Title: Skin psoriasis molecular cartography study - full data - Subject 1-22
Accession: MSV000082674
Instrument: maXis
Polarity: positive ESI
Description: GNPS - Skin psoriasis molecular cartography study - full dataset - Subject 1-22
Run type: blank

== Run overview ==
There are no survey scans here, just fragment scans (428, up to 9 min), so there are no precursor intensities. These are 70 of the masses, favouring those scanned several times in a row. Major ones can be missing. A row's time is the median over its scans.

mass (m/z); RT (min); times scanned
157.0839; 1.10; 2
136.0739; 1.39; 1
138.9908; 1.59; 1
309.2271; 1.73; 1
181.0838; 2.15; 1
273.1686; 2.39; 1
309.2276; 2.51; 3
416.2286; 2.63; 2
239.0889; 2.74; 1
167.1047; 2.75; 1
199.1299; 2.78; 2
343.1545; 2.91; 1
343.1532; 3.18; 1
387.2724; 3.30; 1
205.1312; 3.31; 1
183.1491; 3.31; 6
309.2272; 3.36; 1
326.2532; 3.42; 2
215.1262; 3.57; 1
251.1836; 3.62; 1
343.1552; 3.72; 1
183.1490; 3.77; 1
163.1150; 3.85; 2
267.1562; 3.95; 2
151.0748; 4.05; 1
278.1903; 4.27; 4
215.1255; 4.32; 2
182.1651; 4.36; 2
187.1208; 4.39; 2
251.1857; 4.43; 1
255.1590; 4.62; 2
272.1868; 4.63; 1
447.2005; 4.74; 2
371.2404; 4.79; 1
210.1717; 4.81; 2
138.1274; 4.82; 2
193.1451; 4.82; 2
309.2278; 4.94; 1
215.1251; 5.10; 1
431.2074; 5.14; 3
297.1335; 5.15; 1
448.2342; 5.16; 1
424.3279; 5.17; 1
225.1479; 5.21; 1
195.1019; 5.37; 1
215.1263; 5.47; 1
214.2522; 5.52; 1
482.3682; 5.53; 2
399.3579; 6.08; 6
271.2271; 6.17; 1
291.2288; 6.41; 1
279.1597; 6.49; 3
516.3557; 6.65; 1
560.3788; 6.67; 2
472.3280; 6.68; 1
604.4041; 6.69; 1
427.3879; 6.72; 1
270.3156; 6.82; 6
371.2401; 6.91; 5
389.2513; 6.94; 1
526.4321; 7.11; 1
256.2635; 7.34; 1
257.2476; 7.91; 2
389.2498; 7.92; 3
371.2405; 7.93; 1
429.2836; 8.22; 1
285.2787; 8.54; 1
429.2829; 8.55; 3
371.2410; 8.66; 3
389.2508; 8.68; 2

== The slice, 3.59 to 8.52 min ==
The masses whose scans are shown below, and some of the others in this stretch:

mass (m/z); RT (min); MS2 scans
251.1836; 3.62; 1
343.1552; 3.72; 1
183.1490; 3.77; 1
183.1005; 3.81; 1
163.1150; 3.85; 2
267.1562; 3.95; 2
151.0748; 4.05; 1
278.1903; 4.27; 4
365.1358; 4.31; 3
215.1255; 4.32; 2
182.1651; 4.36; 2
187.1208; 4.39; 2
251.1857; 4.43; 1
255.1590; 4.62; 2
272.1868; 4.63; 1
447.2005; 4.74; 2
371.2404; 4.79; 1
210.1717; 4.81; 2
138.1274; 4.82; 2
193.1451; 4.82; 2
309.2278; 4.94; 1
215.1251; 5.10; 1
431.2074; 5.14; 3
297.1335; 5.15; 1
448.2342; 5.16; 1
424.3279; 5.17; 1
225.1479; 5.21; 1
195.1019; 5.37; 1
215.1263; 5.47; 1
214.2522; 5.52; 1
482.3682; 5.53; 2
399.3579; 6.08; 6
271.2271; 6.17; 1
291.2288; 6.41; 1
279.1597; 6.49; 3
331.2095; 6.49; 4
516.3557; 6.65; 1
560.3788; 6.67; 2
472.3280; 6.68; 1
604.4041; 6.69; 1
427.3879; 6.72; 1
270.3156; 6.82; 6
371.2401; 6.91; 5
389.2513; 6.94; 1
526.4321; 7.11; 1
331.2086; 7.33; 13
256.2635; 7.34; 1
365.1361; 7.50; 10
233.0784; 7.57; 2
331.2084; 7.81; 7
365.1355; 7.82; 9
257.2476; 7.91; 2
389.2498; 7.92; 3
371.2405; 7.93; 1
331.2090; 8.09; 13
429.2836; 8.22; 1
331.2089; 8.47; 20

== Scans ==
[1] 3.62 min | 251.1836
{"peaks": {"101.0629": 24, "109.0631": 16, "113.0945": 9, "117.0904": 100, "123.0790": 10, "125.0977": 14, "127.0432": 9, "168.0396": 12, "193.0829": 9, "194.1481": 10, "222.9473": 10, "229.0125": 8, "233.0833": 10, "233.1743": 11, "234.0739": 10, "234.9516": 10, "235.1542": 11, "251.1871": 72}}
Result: Losses from the precursor: H2O to 233.1743. Formula candidates: C12H27O5+, score 0.12.

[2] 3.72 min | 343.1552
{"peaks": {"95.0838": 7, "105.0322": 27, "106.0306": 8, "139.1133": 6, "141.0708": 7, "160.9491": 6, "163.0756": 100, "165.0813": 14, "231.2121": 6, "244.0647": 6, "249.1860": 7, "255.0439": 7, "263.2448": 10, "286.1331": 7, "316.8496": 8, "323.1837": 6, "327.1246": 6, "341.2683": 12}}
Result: [M+H]+ of C20H22O5; best candidate, uncertain: Di(propylene glycol) dibenzoate, CC(COCC(C)OC(=O)c1ccccc1)OC(=O)c1ccccc1. Estimated probability 0.52.
Fragment ions: 105.0322: C7H5O+; 141.0708: C11H9+; 163.0756: C10H11O2+; 327.1246: C19H19O5+ (loss of CH4)
Candidates for C20H22O5 [M+H]+, with the chance of each: Di(propylene glycol) dibenzoate, CC(COCC(C)OC(=O)c1ccccc1)OC(=O)c1ccccc1 52%; 2-(2-benzoyloxypropoxy)propyl benzoate, CC(COC(=O)c1ccccc1)OCC(C)OC(=O)c1ccccc1 7%; 3-(3-benzoyloxypropoxy)propyl benzoate, O=C(OCCCOCCCOC(=O)c1ccccc1)c1ccccc1 4%; not listed 37%

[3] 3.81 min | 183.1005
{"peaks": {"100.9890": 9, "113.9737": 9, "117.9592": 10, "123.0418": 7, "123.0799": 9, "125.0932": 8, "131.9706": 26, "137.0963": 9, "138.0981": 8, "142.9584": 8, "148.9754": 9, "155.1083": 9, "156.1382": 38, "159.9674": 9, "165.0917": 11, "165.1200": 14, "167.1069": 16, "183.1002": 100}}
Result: Losses from the precursor: CH2O2 to 137.0963, C2H4O2 to 123.0799.

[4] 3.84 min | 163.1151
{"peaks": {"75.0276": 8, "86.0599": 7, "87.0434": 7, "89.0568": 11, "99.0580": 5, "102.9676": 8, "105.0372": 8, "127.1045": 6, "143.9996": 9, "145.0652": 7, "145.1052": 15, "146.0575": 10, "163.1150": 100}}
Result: Best ion formula, uncertain: C8H19OS+.

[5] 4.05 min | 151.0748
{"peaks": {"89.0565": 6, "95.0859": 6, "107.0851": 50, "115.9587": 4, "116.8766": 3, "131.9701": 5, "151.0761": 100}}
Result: Ion C9H11O2+, likely [M+H]+ of C9H10O2; structure open. Estimated probability 0.91.
Fragment ions: 95.0859: C7H11+ (loss of C2O2); 107.0851: C8H11+ (loss of CO2); 151.0761: C9H11O2+ (precursor)
Candidates for C9H10O2 [M+H]+, with the chance of each: 4,11-dioxatricyclo[6.2.1.02,7]undeca-6,9-diene, C1=CC2OC1C1=CCOCC12 20%; Benzyl acetate, CC(=O)OCc1ccccc1 8%; 4,5-dioxatricyclo[6.2.1.02,7]undeca-2(7),9-diene, C1=CC2CC1C1=C2COOC1 8%; 2,4-dimethylbenzoic acid, Cc1ccc(C(=O)O)c(C)c1 3%; not listed 61%

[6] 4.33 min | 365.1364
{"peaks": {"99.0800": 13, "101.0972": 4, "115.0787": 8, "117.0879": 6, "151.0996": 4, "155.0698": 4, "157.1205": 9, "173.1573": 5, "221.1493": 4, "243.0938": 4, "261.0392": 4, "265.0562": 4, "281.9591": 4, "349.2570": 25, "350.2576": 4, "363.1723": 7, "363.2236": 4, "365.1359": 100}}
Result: Best ion formula, uncertain: C20H22NaO5+. Another ion of the same compound would help confirm this.

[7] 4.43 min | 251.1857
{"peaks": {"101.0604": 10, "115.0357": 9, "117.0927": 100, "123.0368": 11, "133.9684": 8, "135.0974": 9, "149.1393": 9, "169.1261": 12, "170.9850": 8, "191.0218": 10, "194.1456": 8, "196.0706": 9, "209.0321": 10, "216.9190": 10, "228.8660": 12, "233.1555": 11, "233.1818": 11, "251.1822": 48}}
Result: Small ions: 149.1393 C5H17N4O+.

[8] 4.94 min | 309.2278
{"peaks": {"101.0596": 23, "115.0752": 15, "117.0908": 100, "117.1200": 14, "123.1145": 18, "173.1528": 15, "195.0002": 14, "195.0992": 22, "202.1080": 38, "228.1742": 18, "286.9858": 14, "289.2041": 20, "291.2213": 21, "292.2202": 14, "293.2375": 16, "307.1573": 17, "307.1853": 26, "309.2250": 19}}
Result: [M+H]+ of C15H32O6; best candidate, uncertain: PPG (5), CC(O)COC(C)COC(C)COC(C)COC(C)CO. Some main peaks are unassigned, so the spectrum may be mixed.

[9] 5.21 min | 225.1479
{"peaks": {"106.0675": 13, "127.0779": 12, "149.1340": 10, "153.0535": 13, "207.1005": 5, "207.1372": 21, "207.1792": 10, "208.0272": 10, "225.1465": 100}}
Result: Best ion formula, uncertain: C13H21O3+.

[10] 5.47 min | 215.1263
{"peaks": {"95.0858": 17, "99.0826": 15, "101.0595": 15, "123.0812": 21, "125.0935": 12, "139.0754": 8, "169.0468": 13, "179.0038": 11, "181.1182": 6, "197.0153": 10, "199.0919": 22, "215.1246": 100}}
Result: Small ions: 95.0858 C7H11+.

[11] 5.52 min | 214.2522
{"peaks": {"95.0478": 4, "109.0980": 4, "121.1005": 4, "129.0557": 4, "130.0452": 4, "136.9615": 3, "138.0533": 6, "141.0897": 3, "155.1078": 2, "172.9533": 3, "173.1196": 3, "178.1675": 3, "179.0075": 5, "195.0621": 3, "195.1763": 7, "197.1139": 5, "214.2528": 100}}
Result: Best ion formula, uncertain: C14H32N+.

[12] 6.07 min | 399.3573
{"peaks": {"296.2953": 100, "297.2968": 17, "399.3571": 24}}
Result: Ion C23H47N2O3+, likely [M+H]+ of C23H46N2O3; structure open. Estimated probability 0.93. Likely class: Carboxylic acids and derivatives.
Fragment ions: 296.2953: C19H38NO+; 399.3571: C23H47N2O3+ (precursor)
Candidates for C23H46N2O3 [M+H]+, with the chance of each: pendecamaine, CCCCCCCCCCCCCCCC(=O)NCCC[N+](C)(C)CC(=O)[O-] 62%; not listed 38%

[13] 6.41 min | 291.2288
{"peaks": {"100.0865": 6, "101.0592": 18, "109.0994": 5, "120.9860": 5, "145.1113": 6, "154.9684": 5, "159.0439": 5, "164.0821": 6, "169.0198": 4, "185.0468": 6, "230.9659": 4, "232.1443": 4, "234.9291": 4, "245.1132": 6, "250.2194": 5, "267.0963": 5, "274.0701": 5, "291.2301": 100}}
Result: Best ion formula, uncertain: C17H32NaO2+. Another ion of the same compound would help confirm this.

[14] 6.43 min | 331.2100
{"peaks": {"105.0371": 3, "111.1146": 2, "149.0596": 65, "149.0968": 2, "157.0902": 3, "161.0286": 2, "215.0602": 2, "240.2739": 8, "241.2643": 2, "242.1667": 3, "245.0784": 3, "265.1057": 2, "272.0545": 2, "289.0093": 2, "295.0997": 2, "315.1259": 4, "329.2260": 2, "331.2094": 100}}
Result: Formula candidates: C17H31O6+, score 0.13.

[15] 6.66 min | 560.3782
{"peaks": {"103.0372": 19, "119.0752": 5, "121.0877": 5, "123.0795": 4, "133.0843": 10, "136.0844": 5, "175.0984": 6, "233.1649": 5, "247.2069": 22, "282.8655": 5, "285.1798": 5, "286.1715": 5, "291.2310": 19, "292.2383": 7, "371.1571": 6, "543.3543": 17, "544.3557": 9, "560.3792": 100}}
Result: Losses from the precursor: NH3 to 543.3543.

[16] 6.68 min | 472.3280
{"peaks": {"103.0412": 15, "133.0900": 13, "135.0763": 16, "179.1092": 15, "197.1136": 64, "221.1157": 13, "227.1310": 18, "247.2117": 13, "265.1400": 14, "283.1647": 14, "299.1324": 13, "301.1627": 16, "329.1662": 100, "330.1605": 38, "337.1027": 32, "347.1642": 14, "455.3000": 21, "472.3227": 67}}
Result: Losses from the precursor: NH3 to 455.3000.

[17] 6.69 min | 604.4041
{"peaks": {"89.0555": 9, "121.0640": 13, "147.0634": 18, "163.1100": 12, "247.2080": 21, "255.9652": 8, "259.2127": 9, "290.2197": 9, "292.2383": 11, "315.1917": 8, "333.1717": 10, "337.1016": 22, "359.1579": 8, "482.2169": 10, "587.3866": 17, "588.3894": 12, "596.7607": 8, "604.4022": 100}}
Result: Best ion formula, uncertain: C31H58NO10+. This spectrum alone may not be enough to confirm it.

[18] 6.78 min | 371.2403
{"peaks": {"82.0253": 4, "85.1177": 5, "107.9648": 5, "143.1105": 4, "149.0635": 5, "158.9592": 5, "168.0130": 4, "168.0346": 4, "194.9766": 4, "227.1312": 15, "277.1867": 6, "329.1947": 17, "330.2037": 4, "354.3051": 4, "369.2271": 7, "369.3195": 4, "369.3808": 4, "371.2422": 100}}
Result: Best ion formula, uncertain: C18H36NaO6+.

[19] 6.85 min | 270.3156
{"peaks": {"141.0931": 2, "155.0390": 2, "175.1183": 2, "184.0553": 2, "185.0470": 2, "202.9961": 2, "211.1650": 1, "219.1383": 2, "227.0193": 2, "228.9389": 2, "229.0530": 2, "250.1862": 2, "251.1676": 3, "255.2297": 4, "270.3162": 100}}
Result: Best ion formula, uncertain: C18H40N+.

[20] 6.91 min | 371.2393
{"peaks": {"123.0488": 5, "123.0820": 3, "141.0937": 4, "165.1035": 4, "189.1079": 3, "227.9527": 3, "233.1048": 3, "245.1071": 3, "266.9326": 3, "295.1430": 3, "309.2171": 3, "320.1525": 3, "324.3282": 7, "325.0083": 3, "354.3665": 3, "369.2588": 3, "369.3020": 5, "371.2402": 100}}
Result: Best ion formula, uncertain: C18H36NaO6+. Another ion of the same compound would help confirm this.

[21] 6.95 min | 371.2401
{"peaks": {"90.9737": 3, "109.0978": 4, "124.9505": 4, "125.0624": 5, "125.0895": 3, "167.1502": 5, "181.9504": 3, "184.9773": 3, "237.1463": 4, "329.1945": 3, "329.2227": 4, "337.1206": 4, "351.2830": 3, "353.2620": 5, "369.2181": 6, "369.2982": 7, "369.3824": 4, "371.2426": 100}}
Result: Composition C18H36NaO6+; not identified further. Another ion of the same compound would help confirm this.

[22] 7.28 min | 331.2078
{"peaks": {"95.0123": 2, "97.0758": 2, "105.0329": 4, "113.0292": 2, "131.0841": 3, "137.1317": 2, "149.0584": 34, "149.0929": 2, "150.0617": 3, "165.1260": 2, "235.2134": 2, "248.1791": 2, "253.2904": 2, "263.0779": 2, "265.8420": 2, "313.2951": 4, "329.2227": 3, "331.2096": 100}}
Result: Small ions: 97.0758 C5H9N2+, 95.0123 C5H3O2+.

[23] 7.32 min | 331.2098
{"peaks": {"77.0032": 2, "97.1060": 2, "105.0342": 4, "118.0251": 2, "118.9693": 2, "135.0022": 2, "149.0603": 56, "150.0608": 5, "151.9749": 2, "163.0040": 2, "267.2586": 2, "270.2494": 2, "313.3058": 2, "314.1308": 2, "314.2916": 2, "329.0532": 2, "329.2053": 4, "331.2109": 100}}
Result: Formula candidates: C17H31O6+, score 0.20.

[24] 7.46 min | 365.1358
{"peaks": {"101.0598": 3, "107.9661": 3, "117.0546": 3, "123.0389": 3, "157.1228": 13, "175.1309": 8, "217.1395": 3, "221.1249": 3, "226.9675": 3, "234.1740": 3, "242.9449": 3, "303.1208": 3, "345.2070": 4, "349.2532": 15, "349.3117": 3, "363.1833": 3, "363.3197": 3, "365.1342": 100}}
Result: Small ions: 157.1228 C9H17O2+, 117.0546 C5H9O3+.

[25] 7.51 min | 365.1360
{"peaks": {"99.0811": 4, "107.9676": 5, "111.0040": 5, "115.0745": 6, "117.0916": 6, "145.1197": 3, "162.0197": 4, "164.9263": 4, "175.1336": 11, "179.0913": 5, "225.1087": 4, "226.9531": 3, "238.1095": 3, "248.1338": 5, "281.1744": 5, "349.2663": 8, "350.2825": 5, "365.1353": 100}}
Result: Small ions: 117.0916 C6H13O2+, 99.0811 C6H11O+.

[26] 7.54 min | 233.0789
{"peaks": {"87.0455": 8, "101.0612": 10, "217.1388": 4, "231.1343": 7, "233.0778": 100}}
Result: Best ion formula, uncertain: C11H14NaO4+. A better scan would help confirm this.

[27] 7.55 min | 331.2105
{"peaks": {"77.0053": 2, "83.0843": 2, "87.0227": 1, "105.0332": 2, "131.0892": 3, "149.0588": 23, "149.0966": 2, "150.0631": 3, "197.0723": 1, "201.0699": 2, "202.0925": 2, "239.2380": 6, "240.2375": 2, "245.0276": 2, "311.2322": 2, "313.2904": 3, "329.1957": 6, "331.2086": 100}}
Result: Small ions: 149.0966 C10H13O+, 83.0843 C6H11+.

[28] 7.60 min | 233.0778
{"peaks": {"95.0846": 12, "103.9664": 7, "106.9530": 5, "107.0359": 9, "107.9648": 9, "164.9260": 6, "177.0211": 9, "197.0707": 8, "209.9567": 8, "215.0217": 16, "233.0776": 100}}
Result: Best ion formula, uncertain: C11H14NaO4+. A better scan would help confirm this.

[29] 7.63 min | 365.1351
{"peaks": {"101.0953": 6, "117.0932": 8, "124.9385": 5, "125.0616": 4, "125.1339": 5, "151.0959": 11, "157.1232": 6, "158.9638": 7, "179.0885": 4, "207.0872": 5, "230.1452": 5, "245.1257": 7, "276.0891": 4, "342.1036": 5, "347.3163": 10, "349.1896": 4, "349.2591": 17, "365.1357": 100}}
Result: Small ions: 157.1232 C9H17O2+.

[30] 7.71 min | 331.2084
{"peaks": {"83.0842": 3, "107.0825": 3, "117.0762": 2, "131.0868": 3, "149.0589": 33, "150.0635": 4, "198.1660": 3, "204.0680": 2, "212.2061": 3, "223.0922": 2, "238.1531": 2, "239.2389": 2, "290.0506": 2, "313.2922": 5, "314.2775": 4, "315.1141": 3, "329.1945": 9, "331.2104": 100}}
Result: Small ions: 83.0842 C6H11+.

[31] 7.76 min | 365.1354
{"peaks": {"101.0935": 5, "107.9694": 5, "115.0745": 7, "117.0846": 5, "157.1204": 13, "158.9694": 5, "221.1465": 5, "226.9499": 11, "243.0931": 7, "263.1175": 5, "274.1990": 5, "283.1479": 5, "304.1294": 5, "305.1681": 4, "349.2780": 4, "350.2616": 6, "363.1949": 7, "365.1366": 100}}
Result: Best ion formula, uncertain: C20H22NaO5+.

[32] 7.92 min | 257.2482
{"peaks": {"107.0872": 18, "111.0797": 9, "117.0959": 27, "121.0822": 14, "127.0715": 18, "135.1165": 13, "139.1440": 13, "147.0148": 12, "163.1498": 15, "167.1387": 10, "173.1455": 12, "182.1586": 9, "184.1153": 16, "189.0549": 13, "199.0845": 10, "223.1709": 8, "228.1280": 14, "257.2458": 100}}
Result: Composition C16H33O2+; not identified further. A better scan would help confirm this.

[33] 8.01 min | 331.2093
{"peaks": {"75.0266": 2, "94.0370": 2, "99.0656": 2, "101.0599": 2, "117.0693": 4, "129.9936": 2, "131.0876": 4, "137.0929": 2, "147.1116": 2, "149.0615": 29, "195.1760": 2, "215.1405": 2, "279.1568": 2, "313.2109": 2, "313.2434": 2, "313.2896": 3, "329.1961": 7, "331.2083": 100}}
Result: Small ions: 147.1116 C6H15N2O2+, 117.0693 C9H9+, 99.0656 C3H7N4+.

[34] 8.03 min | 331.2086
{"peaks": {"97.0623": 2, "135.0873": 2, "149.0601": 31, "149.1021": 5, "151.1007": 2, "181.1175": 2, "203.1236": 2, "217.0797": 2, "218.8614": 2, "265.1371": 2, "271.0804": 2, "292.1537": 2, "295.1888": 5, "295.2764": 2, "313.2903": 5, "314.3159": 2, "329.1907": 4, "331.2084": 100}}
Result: Losses from the precursor: 2 H2O to 295.1888.

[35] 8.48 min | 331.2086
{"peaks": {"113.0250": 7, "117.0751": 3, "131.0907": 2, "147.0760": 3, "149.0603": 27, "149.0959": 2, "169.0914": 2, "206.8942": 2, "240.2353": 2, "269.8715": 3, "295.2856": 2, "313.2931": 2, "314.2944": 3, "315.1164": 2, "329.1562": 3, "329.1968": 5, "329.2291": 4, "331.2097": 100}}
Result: Not annotated.

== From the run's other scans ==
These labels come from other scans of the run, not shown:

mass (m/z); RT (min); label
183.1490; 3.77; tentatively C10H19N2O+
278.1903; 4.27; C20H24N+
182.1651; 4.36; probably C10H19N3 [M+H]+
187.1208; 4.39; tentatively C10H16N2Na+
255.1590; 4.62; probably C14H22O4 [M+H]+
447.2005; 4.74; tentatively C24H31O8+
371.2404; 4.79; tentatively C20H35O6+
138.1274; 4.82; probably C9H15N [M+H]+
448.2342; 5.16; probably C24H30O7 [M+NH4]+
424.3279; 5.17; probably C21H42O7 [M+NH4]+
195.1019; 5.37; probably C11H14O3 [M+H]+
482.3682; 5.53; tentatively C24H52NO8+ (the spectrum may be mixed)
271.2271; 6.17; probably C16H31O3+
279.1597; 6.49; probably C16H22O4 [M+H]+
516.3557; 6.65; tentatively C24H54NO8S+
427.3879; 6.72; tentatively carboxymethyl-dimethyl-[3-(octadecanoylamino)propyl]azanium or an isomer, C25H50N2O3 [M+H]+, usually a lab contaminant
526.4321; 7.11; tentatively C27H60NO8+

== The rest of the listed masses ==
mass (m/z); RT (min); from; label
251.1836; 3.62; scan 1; not assigned
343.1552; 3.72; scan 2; tentatively Di(propylene glycol) dibenzoate, C20H22O5 [M+H]+, usually a lab contaminant
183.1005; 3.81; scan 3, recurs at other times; not assigned (perhaps background, or a peak's tail)
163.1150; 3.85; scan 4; tentatively C8H19OS+
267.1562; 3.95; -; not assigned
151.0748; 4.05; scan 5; probably C9H10O2 [M+H]+
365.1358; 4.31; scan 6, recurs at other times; tentatively C20H22NaO5+ (perhaps background, or a peak's tail)
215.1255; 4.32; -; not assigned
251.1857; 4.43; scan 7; not assigned
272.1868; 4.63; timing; probably [M+NH4]+ of the molecule that gives 255.1590 (C14H22O4)
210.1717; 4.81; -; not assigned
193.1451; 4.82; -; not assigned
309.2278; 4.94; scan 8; tentatively PPG (5), C15H32O6 [M+H]+ (the spectrum may be mixed), usually a lab contaminant
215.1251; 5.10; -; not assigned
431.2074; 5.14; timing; probably [M+H]+ of the molecule that gives 448.2342 (C24H30O7)
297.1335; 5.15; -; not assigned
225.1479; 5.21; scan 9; tentatively C13H21O3+
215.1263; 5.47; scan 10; not assigned
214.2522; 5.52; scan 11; tentatively C14H32N+
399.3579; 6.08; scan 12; probably C23H46N2O3 [M+H]+
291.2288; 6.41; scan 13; tentatively C17H32NaO2+
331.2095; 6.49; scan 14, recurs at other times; not assigned (perhaps background, or a peak's tail)
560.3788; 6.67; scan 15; not assigned
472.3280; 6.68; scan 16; not assigned
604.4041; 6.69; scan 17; tentatively C31H58NO10+
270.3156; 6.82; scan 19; tentatively C18H40N+
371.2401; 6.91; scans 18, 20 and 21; tentatively C18H36NaO6+
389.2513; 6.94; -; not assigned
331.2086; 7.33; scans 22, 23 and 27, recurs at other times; not assigned (perhaps background, or a peak's tail)
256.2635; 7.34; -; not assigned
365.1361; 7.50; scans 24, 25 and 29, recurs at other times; not assigned (perhaps background, or a peak's tail)
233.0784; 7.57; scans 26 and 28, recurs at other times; tentatively C11H14NaO4+ (perhaps background, or a peak's tail)
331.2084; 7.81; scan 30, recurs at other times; not assigned (perhaps background, or a peak's tail)
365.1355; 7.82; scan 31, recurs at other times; tentatively C20H22NaO5+ (perhaps background, or a peak's tail)
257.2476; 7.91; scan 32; probably C16H33O2+
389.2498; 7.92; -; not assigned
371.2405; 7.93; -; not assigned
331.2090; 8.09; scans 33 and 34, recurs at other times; not assigned (perhaps background, or a peak's tail)
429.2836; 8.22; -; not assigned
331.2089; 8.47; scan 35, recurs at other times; not assigned (perhaps background, or a peak's tail)

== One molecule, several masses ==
- At 4.62 min, 2 masses probably come from one molecule, C14H22O4: 255.1590 [M+H]+ and 272.1868 [M+NH4]+.
- At 5.16 min, 2 masses probably come from one molecule, C24H30O7: 448.2342 [M+NH4]+ and 431.2074 [M+H]+.